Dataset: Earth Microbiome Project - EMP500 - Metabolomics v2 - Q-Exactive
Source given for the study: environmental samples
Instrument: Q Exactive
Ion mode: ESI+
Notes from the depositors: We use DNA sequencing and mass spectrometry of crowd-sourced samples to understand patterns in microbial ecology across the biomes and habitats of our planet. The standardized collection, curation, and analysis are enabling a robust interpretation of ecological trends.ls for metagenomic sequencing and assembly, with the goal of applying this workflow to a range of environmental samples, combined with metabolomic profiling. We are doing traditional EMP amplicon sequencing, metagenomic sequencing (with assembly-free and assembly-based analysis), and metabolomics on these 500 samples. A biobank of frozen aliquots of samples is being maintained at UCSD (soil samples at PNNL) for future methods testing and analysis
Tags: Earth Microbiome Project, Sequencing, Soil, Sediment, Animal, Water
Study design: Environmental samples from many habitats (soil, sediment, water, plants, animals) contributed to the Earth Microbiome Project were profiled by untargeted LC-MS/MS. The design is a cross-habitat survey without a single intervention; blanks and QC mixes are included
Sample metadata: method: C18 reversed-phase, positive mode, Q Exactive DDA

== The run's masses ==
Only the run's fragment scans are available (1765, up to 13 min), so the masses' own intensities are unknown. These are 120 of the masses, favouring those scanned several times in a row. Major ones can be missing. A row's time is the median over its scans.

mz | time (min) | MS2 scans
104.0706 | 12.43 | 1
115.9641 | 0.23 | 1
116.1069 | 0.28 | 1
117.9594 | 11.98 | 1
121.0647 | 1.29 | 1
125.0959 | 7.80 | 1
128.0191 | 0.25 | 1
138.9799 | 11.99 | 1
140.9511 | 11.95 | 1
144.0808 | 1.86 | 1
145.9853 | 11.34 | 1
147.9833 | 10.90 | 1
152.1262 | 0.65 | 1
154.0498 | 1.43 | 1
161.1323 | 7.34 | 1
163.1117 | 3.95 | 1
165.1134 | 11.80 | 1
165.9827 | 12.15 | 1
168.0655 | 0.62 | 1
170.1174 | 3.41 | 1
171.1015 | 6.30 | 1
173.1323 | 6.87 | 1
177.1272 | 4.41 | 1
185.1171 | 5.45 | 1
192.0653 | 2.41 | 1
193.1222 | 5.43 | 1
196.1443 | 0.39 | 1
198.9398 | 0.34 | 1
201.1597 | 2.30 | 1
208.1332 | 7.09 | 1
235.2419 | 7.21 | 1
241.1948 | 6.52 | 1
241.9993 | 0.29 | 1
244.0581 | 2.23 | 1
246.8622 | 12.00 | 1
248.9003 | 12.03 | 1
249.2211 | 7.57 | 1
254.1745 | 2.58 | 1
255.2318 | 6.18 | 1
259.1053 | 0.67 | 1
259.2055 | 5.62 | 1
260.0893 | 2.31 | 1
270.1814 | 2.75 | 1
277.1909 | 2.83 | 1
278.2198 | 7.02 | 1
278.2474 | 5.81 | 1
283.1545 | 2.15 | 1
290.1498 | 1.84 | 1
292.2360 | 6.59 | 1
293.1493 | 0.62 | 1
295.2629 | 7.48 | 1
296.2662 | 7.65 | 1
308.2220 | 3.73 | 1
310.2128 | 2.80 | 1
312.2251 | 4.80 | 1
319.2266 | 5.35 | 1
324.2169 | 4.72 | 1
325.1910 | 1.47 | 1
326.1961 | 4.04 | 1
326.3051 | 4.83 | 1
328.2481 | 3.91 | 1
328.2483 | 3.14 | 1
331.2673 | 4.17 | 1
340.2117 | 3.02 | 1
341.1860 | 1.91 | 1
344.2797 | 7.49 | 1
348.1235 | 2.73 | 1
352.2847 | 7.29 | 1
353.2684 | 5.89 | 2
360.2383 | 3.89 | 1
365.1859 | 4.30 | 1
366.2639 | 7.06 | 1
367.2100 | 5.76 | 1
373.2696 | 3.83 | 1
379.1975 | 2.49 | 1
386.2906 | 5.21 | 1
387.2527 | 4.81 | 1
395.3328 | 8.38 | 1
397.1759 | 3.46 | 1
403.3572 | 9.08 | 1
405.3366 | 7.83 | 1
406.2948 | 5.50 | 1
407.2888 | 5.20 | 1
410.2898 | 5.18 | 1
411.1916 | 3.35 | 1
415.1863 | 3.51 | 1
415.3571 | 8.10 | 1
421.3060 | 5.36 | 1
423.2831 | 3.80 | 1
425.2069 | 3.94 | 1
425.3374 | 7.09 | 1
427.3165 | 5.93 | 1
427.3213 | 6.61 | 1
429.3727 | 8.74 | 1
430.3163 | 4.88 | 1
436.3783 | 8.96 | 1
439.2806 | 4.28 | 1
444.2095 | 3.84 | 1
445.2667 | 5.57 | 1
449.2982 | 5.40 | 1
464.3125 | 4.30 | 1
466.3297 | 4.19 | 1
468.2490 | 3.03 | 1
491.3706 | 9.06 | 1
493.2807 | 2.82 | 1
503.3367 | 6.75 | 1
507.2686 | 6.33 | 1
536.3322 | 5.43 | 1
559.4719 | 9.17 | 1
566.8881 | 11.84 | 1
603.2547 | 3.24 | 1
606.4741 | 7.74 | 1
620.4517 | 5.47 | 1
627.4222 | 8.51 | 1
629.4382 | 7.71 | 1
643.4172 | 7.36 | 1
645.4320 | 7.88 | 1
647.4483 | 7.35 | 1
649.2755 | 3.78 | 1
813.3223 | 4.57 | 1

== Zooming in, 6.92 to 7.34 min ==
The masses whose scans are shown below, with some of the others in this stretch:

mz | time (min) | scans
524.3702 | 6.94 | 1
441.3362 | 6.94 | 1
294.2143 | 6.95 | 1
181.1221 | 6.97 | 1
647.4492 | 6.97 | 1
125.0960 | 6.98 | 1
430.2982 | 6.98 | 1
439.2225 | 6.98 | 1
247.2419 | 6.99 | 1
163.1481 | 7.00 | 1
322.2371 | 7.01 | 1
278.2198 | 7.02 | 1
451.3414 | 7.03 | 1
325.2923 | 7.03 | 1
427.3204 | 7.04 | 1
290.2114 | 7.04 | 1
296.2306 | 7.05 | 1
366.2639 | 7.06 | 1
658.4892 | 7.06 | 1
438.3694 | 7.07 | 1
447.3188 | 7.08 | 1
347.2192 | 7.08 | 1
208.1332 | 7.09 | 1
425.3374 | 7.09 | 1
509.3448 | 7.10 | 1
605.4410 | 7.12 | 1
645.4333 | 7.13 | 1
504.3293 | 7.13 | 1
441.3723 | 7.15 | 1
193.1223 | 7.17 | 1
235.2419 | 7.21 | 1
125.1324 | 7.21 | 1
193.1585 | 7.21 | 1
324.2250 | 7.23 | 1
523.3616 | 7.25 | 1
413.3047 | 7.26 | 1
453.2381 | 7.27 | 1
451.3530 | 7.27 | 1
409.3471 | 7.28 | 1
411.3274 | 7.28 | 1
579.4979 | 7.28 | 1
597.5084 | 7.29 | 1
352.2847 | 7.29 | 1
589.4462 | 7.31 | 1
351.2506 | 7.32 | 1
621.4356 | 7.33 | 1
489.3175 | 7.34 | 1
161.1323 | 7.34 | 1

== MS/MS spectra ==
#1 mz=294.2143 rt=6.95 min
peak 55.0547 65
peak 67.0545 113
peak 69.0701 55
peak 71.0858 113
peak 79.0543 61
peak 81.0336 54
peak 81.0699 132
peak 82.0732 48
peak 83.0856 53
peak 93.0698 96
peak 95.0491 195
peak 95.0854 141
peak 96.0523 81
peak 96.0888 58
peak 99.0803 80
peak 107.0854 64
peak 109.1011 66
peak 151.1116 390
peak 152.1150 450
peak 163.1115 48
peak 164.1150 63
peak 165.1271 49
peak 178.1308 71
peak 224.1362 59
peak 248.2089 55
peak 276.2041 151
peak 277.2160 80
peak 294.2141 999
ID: Composition C18H29O3+; not identified further. The selected precursor is its M+1 isotope peak. Estimated probability 0.97.

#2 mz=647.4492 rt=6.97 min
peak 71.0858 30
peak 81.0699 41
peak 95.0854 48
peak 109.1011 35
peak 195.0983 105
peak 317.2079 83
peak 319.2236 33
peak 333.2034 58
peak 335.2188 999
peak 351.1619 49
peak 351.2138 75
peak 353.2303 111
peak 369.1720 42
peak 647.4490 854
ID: Composition C36H64NaO8+; not identified further. This scan alone may not settle the call. Estimated probability 0.91.
Peaks:
  81.0699: C6H9+
  95.0854: C7H11+
  195.0983: C9H16NaO3+
  317.2079: C18H30NaO3+
  333.2034: C18H30NaO4+
  335.2188: C18H32NaO4+
  351.2138: C18H32NaO5+
  353.2303: C18H34NaO5+
  647.4490: C36H64NaO8+ precursor

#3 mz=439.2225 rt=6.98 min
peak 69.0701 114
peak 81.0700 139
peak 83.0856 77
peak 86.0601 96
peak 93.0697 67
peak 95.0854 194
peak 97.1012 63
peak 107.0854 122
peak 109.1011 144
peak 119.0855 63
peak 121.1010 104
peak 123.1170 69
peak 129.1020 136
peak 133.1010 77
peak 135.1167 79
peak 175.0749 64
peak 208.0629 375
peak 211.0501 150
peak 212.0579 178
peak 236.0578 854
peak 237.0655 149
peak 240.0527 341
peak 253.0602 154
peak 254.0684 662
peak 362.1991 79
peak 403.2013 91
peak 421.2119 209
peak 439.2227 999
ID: C25H31N2O5+; most likely C25H30N2O5 as [M+H]+. No structure assigned. Estimated probability 0.97.
Ranked candidates for C25H30N2O5 [M+H]+:
  COC(=O)C(CCCCCC(C)C)C(O)c1cccc2nc3c(C(=O)O)cccc3nc12 (in silico) 6%
  CCCCCCCCC(C(=O)OC)C(O)c1cccc2nc3c(C(=O)O)cccc3nc12 (in silico) 6%
  CCC(C)CCCCC(C(=O)OC)C(O)c1cccc2nc3c(C(=O)O)cccc3nc12 (in silico) 3%
  other 85%
Peaks:
  69.0701: C5H9+
  81.0700: C6H9+
  83.0856: C6H11+
  86.0601: C4H8NO+
  93.0697: C7H9+
  95.0854: C7H11+
  97.1012: C7H13+
  107.0854: C8H11+
  109.1011: C8H13+
  119.0855: C9H11+
  123.1170: C9H15+
  129.1020: C6H13N2O+
  175.0749: C11H11O2+
  208.0629: C13H8N2O+•
  211.0501: C12H7N2O2+
  212.0579: C12H8N2O2+•
  236.0578: C14H8N2O2+•
  237.0655: C14H9N2O2+
  240.0527: C13H8N2O3+•
  253.0602: C14H9N2O3+
  254.0684: C14H10N2O3+•
  403.2013: C25H27N2O3+ (loss of 2 H2O)
  421.2119: C25H29N2O4+ (loss of H2O)
  439.2227: C25H31N2O5+ precursor

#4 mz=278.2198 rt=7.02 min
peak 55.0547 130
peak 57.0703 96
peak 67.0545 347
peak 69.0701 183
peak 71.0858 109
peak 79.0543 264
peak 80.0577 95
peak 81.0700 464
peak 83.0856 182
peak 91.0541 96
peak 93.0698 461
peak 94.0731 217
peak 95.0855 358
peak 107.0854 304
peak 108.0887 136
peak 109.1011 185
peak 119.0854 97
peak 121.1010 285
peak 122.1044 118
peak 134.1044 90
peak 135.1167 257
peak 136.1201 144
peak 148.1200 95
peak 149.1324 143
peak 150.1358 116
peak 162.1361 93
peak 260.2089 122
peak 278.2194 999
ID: Composition C18H29O2+; not identified further. Estimated probability 0.98. Likely class: Fatty Acyls. The selected precursor is its M+1 isotope peak.

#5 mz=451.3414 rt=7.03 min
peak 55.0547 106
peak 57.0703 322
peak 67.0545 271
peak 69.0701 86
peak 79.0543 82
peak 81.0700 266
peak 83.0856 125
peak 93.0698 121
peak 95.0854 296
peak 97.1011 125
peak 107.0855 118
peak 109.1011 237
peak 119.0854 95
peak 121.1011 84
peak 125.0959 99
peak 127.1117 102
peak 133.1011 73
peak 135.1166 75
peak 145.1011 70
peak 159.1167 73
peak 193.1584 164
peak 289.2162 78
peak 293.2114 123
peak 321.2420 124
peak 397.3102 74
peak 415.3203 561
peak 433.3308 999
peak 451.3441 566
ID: Composition C27H47O5+; not identified further. Estimated probability 0.98.
Peaks:
  55.0547: C4H7+
  57.0703: C4H9+
  67.0545: C5H7+
  69.0701: C5H9+
  79.0543: C6H7+
  81.0700: C6H9+
  83.0856: C6H11+
  93.0698: C7H9+
  95.0854: C7H11+
  97.1011: C7H13+
  107.0855: C8H11+
  109.1011: C8H13+
  119.0854: C9H11+
  125.0959: C8H13O+
  127.1117: C8H15O+
  145.1011: C11H13+
  159.1167: C12H15+
  193.1584: C13H21O+
  289.2162: C19H29O2+
  293.2114: C18H29O3+
  321.2420: C20H33O3+
  397.3102: C27H41O2+ (loss of 3 H2O)
  415.3203: C27H43O3+ (loss of 2 H2O)
  433.3308: C27H45O4+ (loss of H2O)
  451.3441: C27H47O5+ precursor

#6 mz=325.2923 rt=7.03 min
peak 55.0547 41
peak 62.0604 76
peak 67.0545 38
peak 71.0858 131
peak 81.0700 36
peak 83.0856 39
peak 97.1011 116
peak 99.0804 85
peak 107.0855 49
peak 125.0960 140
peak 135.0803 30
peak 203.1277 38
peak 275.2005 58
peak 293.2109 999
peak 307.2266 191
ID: Small ions: 125.0960 C8H13O+, 99.0804 C6H11O+, 97.1011 C7H13+, 71.0858 C5H11+, 62.0604 C2H8NO+. Formula: undetermined. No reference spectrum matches.

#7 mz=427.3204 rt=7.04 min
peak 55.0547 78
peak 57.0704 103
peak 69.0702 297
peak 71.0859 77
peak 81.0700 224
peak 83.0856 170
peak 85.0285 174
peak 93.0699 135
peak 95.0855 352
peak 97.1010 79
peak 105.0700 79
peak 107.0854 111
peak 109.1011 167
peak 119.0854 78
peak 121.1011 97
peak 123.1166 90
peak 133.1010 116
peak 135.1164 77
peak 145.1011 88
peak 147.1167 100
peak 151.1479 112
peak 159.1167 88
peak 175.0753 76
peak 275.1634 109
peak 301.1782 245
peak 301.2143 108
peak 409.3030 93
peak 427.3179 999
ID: Small ions: 159.1167 C12H15+, 151.1479 C11H19+, 147.1167 C11H15+, 145.1011 C11H13+, 123.1166 C9H15+, 119.0854 C9H11+, 109.1011 C8H13+, 107.0854 C8H11+, 105.0700 C8H9+, 97.1010 C7H13+, 95.0855 C7H11+, 93.0699 C7H9+, 85.0285 C4H5O2+, 83.0856 C6H11+, 81.0700 C6H9+, 71.0859 C5H11+, 69.0702 C5H9+, 57.0704 C4H9+, 55.0547 C4H7+. Formula: undetermined. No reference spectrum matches.

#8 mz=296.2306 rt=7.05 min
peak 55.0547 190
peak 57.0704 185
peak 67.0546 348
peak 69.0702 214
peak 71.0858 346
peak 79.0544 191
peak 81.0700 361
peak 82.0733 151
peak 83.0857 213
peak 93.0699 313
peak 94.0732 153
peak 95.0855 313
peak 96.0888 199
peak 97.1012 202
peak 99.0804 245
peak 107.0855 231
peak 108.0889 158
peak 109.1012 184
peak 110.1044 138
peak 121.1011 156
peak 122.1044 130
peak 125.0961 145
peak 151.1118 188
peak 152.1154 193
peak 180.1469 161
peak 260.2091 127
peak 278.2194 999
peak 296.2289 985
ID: Composition C18H31O3+; not identified further. Estimated probability 0.98. Likely class: Fatty Acyls. The selected precursor is its M+1 isotope peak.

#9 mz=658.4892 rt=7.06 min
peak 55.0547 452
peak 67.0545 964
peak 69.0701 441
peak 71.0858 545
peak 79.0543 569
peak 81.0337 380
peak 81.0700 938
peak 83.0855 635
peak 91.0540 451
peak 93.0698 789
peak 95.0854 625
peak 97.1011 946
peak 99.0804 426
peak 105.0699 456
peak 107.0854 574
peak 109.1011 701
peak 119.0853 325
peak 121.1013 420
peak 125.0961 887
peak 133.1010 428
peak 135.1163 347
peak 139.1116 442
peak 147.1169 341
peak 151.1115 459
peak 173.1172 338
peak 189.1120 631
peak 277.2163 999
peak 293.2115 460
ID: Best ion formula, uncertain: C36H68NO9+. Another ion of the same compound would help confirm this. Estimated probability 0.73.
Peaks:
  55.0547: C4H7+
  67.0545: C5H7+
  69.0701: C5H9+
  71.0858: C5H11+
  79.0543: C6H7+
  81.0337: C5H5O+
  81.0700: C6H9+
  83.0855: C6H11+
  91.0540: C7H7+
  93.0698: C7H9+
  95.0854: C7H11+
  97.1011: C7H13+
  99.0804: C6H11O+
  105.0699: C8H9+
  107.0854: C8H11+
  109.1011: C8H13+
  119.0853: C9H11+
  125.0961: C8H13O+
  139.1116: C9H15O+
  147.1169: C11H15+
  151.1115: C10H15O+
  173.1172: C9H17O3+
  189.1120: C9H17O4+
  277.2163: C18H29O2+
  293.2115: C18H29O3+

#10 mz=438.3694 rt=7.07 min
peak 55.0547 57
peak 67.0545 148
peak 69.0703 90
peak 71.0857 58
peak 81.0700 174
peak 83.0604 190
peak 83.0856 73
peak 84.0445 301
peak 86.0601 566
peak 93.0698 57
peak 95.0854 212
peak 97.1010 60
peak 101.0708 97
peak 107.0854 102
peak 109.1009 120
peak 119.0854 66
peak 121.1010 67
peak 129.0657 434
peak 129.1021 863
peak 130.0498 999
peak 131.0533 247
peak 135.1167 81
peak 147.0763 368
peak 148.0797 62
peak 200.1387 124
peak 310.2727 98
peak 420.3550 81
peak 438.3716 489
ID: Small ions: 147.0763 C5H11N2O3+, 130.0498 C5H8NO3+, 129.1021 C6H13N2O+, 129.0657 C5H9N2O2+, 119.0854 C9H11+, 109.1009 C8H13+, 107.0854 C8H11+, 101.0708 C4H9N2O+, 97.1010 C7H13+, 95.0854 C7H11+, 93.0698 C7H9+, 86.0601 C4H8NO+, 84.0445 C4H6NO+, 83.0856 C6H11+, 83.0604 C4H7N2+, 81.0700 C6H9+, 71.0857 C5H11+, 69.0703 C5H9+, 67.0545 C5H7+, 55.0547 C4H7+. Commonly read as 84.0445 (glutamate or glutamine fragment), though other structures fit. Formula: undetermined. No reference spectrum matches.

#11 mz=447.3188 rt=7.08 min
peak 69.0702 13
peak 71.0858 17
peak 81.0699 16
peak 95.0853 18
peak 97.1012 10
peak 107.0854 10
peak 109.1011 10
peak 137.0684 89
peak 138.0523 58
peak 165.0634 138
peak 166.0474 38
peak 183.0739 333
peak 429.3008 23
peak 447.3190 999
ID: C24H44N2NaO4+; most likely C24H44N2O4 as [M+Na]+. No structure assigned. Estimated probability 0.87. Likely class: Carboxylic acids and derivatives. Another ion of the same compound would help confirm this.
Peaks:
  71.0858: C5H11+
  81.0699: C6H9+
  95.0853: C7H11+
  137.0684: C5H10N2NaO+
  138.0523: C5H9NNaO2+
  165.0634: C6H10N2NaO2+
  166.0474: C6H9NNaO3+
  183.0739: C6H12N2NaO3+
  447.3190: C24H44N2NaO4+ precursor

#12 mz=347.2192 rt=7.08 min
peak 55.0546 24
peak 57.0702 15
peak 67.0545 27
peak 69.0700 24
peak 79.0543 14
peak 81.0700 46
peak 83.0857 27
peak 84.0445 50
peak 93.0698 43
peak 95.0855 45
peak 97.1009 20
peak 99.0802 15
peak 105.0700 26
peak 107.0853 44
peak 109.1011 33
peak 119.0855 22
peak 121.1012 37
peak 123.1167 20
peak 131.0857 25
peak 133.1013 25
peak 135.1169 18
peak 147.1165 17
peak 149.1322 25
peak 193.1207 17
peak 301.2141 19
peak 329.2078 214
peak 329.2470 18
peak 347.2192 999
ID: Best ion formula, uncertain: C19H32NaO4+. This scan alone may not settle the call. Estimated probability 0.71.
Peaks:
  55.0546: C4H7+
  57.0702: C4H9+
  67.0545: C5H7+
  69.0700: C5H9+
  79.0543: C6H7+
  81.0700: C6H9+
  83.0857: C6H11+
  93.0698: C7H9+
  95.0855: C7H11+
  97.1009: C7H13+
  99.0802: C6H11O+
  105.0700: C8H9+
  107.0853: C8H11+
  109.1011: C8H13+
  119.0855: C9H11+
  123.1167: C9H15+
  131.0857: C10H11+
  147.1165: C11H15+
  149.1322: C11H17+
  193.1207: C10H18NaO2+
  301.2141: C18H30NaO2+ (loss of CH2O2)
  329.2078: C19H30NaO3+ (loss of H2O)
  347.2192: C19H32NaO4+ precursor

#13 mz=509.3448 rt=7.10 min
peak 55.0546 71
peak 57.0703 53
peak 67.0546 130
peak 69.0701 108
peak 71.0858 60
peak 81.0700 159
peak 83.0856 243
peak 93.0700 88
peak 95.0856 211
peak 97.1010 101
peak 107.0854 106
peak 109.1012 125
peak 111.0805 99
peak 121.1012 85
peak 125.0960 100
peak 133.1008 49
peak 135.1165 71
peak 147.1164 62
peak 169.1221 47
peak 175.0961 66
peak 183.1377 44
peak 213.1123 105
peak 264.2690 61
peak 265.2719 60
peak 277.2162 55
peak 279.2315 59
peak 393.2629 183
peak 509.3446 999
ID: Small ions: 169.1221 C10H17O2+, 147.1164 C11H15+, 125.0960 C8H13O+, 111.0805 C7H11O+, 109.1012 C8H13+, 107.0854 C8H11+, 97.1010 C7H13+, 95.0856 C7H11+, 93.0700 C7H9+, 83.0856 C6H11+, 81.0700 C6H9+, 71.0858 C5H11+, 69.0701 C5H9+, 67.0546 C5H7+, 57.0703 C4H9+, 55.0546 C4H7+. Formula: undetermined. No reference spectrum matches.

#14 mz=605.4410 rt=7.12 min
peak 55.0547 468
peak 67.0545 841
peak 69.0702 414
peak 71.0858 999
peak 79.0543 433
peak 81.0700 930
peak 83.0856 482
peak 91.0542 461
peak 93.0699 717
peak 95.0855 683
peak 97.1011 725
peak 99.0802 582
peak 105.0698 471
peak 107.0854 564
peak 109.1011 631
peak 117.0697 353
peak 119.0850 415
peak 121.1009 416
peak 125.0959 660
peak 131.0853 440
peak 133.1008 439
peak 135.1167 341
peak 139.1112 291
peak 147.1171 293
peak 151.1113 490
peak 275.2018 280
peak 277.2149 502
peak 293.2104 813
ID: Composition C36H61O7+; not identified further. Estimated probability 0.93.
Peaks:
  55.0547: C4H7+
  67.0545: C5H7+
  69.0702: C5H9+
  71.0858: C5H11+
  79.0543: C6H7+
  81.0700: C6H9+
  83.0856: C6H11+
  91.0542: C7H7+
  93.0699: C7H9+
  95.0855: C7H11+
  97.1011: C7H13+
  99.0802: C6H11O+
  105.0698: C8H9+
  107.0854: C8H11+
  109.1011: C8H13+
  117.0697: C9H9+
  119.0850: C9H11+
  125.0959: C8H13O+
  131.0853: C10H11+
  139.1112: C9H15O+
  147.1171: C11H15+
  151.1113: C10H15O+
  293.2104: C18H29O3+

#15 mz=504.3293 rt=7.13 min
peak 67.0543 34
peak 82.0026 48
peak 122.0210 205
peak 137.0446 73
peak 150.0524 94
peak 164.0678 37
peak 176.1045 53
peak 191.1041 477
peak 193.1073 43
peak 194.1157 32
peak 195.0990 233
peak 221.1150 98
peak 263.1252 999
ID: Best ion formula, uncertain: C27H47NNaO6+. This scan alone may not settle the call. Estimated probability 0.79.
Peaks:
  122.0210: C4H5NNaO2+
  137.0446: C4H9O5+
  150.0524: C6H9NNaO2+
  176.1045: C9H15NNaO+
  191.1041: C10H16NaO2+
  195.0990: C9H16NaO3+
  221.1150: C11H18NaO3+
  263.1252: C13H20NaO4+

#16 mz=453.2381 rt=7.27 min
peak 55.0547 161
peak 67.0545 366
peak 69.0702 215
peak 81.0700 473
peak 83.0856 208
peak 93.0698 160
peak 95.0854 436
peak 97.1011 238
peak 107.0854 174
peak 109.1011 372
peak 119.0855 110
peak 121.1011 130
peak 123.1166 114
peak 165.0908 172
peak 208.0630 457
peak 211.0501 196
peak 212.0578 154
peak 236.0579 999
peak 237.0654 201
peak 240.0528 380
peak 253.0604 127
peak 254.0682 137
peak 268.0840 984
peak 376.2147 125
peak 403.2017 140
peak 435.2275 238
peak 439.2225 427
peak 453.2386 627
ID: Best ion formula, uncertain: C26H33N2O5+. Estimated probability 0.67.
Peaks:
  55.0547: C4H7+
  67.0545: C5H7+
  69.0702: C5H9+
  81.0700: C6H9+
  83.0856: C6H11+
  93.0698: C7H9+
  95.0854: C7H11+
  97.1011: C7H13+
  107.0854: C8H11+
  109.1011: C8H13+
  119.0855: C9H11+
  123.1166: C9H15+
  165.0908: C10H13O2+
  208.0630: C13H8N2O+•
  211.0501: C12H7N2O2+
  212.0578: C12H8N2O2+•
  236.0579: C14H8N2O2+•
  237.0654: C14H9N2O2+
  240.0528: C13H8N2O3+•
  253.0604: C14H9N2O3+
  254.0682: C14H10N2O3+•
  268.0840: C15H12N2O3+•
  376.2147: C24H28N2O2+•
  403.2017: C25H27N2O3+
  435.2275: C26H31N2O4+ (loss of H2O)
  439.2225: C25H31N2O5+ (loss of CH2)
  453.2386: C26H33N2O5+ precursor

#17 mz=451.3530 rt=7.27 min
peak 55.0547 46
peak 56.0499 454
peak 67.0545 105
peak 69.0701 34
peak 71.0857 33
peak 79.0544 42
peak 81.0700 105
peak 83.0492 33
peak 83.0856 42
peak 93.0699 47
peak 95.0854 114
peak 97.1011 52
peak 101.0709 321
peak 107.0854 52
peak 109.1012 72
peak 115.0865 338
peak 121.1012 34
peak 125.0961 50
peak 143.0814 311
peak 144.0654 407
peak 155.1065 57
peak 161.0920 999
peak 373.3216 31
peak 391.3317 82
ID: C26H47N2O4+; most likely C26H46N2O4 as [M+H]+. No structure assigned. Estimated probability 0.90. Likely class: Carboxylic acids and derivatives.
Ranked candidates for C26H46N2O4 [M+H]+:
  CCCCCC=CCC=CCCCCCCCCCC(=O)NC(CCNC(C)=O)C(=O)O (in silico) 6%
  CCCCCC=CCC=CCCCCCCCCC(=O)NC(CCCNC(C)=O)C(=O)O (in silico) 4%
  other 90%
Peaks:
  55.0547: C4H7+
  56.0499: C3H6N+
  67.0545: C5H7+
  79.0544: C6H7+
  81.0700: C6H9+
  83.0856: C6H11+
  93.0699: C7H9+
  95.0854: C7H11+
  97.1011: C7H13+
  101.0709: C4H9N2O+
  107.0854: C8H11+
  109.1012: C8H13+
  115.0865: C5H11N2O+
  125.0961: C8H13O+
  143.0814: C6H11N2O2+
  144.0654: C6H10NO3+
  155.1065: C9H15O2+
  161.0920: C6H13N2O3+
  391.3317: C24H43N2O2+ (loss of C2H4O2)

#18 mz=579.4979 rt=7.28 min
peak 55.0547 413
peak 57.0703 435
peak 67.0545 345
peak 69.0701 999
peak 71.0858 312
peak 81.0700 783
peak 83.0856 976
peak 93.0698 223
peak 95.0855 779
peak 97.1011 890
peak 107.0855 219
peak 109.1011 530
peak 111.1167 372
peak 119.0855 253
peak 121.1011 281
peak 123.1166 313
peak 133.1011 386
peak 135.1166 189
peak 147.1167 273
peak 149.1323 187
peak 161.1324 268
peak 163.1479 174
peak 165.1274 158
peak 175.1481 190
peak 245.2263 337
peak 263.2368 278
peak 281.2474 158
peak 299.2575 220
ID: Composition C36H67O5+; not identified further. Another ion of the same compound would help confirm this. Estimated probability 0.90.
Peaks:
  55.0547: C4H7+
  57.0703: C4H9+
  67.0545: C5H7+
  69.0701: C5H9+
  71.0858: C5H11+
  81.0700: C6H9+
  83.0856: C6H11+
  93.0698: C7H9+
  95.0855: C7H11+
  97.1011: C7H13+
  107.0855: C8H11+
  109.1011: C8H13+
  111.1167: C8H15+
  119.0855: C9H11+
  123.1166: C9H15+
  147.1167: C11H15+
  149.1323: C11H17+
  161.1324: C12H17+
  163.1479: C12H19+
  165.1274: C11H17O+
  175.1481: C13H19+
  245.2263: C18H29+
  263.2368: C18H31O+
  281.2474: C18H33O2+
  299.2575: C18H35O3+

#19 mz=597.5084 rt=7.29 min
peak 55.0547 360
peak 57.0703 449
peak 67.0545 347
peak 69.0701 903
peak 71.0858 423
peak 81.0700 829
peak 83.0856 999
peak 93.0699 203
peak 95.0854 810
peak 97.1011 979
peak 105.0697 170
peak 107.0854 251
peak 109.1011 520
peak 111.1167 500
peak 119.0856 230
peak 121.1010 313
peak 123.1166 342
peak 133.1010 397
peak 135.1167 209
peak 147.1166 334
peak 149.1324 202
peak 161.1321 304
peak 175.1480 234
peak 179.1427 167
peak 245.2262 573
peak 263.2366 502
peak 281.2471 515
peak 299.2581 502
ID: Composition C36H69O6+; not identified further. Estimated probability 0.92. Likely class: Fatty Acyls.
Peaks:
  55.0547: C4H7+
  57.0703: C4H9+
  67.0545: C5H7+
  69.0701: C5H9+
  71.0858: C5H11+
  81.0700: C6H9+
  83.0856: C6H11+
  93.0699: C7H9+
  95.0854: C7H11+
  97.1011: C7H13+
  105.0697: C8H9+
  107.0854: C8H11+
  109.1011: C8H13+
  111.1167: C8H15+
  119.0856: C9H11+
  123.1166: C9H15+
  147.1166: C11H15+
  149.1324: C11H17+
  161.1321: C12H17+
  175.1480: C13H19+
  179.1427: C12H19O+
  245.2262: C18H29+
  263.2366: C18H31O+
  281.2471: C18H33O2+
  299.2581: C18H35O3+

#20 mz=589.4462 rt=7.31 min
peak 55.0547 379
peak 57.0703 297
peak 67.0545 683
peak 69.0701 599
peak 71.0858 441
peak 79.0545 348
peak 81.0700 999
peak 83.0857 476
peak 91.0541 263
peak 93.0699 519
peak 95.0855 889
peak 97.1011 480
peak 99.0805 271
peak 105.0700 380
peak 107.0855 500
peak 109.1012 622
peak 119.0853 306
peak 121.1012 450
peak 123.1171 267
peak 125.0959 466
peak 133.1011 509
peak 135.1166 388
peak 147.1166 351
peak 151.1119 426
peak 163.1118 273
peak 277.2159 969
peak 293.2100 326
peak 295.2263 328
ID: Composition C36H61O6+; not identified further. Estimated probability 0.99.
Peaks:
  55.0547: C4H7+
  57.0703: C4H9+
  67.0545: C5H7+
  69.0701: C5H9+
  71.0858: C5H11+
  79.0545: C6H7+
  81.0700: C6H9+
  83.0857: C6H11+
  91.0541: C7H7+
  93.0699: C7H9+
  95.0855: C7H11+
  97.1011: C7H13+
  99.0805: C6H11O+
  105.0700: C8H9+
  107.0855: C8H11+
  109.1012: C8H13+
  119.0853: C9H11+
  123.1171: C9H15+
  125.0959: C8H13O+
  147.1166: C11H15+
  151.1119: C10H15O+
  163.1118: C11H15O+
  277.2159: C18H29O2+
  293.2100: C18H29O3+
  295.2263: C18H31O3+

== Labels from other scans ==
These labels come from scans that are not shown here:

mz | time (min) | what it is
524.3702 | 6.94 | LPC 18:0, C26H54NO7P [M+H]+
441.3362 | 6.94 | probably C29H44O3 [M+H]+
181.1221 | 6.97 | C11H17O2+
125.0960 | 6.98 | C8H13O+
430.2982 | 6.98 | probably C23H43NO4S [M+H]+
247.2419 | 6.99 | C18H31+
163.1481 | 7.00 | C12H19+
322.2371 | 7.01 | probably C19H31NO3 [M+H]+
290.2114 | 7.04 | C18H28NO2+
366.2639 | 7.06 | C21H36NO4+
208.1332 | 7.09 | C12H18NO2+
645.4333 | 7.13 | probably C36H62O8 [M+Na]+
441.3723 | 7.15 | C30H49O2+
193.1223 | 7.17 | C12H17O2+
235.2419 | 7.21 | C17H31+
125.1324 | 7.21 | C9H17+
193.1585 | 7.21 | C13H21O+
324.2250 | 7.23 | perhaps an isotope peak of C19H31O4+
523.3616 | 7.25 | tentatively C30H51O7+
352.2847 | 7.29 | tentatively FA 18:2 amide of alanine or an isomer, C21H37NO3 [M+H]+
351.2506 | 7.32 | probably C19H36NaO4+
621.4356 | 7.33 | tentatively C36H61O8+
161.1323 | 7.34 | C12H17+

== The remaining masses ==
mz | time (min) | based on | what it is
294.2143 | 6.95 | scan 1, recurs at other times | perhaps an isotope peak of C18H29O3+ (perhaps background, or a peak's tail)
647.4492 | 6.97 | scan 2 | probably C36H64NaO8+
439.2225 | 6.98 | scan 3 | probably C25H30N2O5 [M+H]+
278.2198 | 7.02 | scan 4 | perhaps an isotope peak of C18H29O2+
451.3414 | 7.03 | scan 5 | C27H47O5+
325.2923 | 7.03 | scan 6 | no label
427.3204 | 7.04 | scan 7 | no label
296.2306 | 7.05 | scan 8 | perhaps an isotope peak of C18H31O3+
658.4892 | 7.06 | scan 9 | tentatively C36H68NO9+
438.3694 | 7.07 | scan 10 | no label
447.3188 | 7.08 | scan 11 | probably C24H44N2O4 [M+Na]+
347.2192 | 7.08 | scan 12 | tentatively C19H32NaO4+
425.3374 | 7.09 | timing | probably [M+H]+ of the molecule that gives 447.3188 (C24H44N2O4)
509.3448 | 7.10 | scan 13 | no label
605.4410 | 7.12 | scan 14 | C36H61O7+
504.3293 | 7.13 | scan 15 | tentatively C27H47NNaO6+
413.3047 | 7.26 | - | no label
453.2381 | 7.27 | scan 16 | tentatively C26H33N2O5+
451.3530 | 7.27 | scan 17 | probably C26H46N2O4 [M+H]+
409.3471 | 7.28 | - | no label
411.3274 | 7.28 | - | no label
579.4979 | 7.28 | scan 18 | probably C36H67O5+
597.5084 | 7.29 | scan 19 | C36H69O6+
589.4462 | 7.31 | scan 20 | C36H61O6+
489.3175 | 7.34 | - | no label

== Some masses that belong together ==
- At 7.08 min, 2 masses probably come from one molecule, C24H44N2O4: 447.3188 [M+Na]+ and 425.3374 [M+H]+.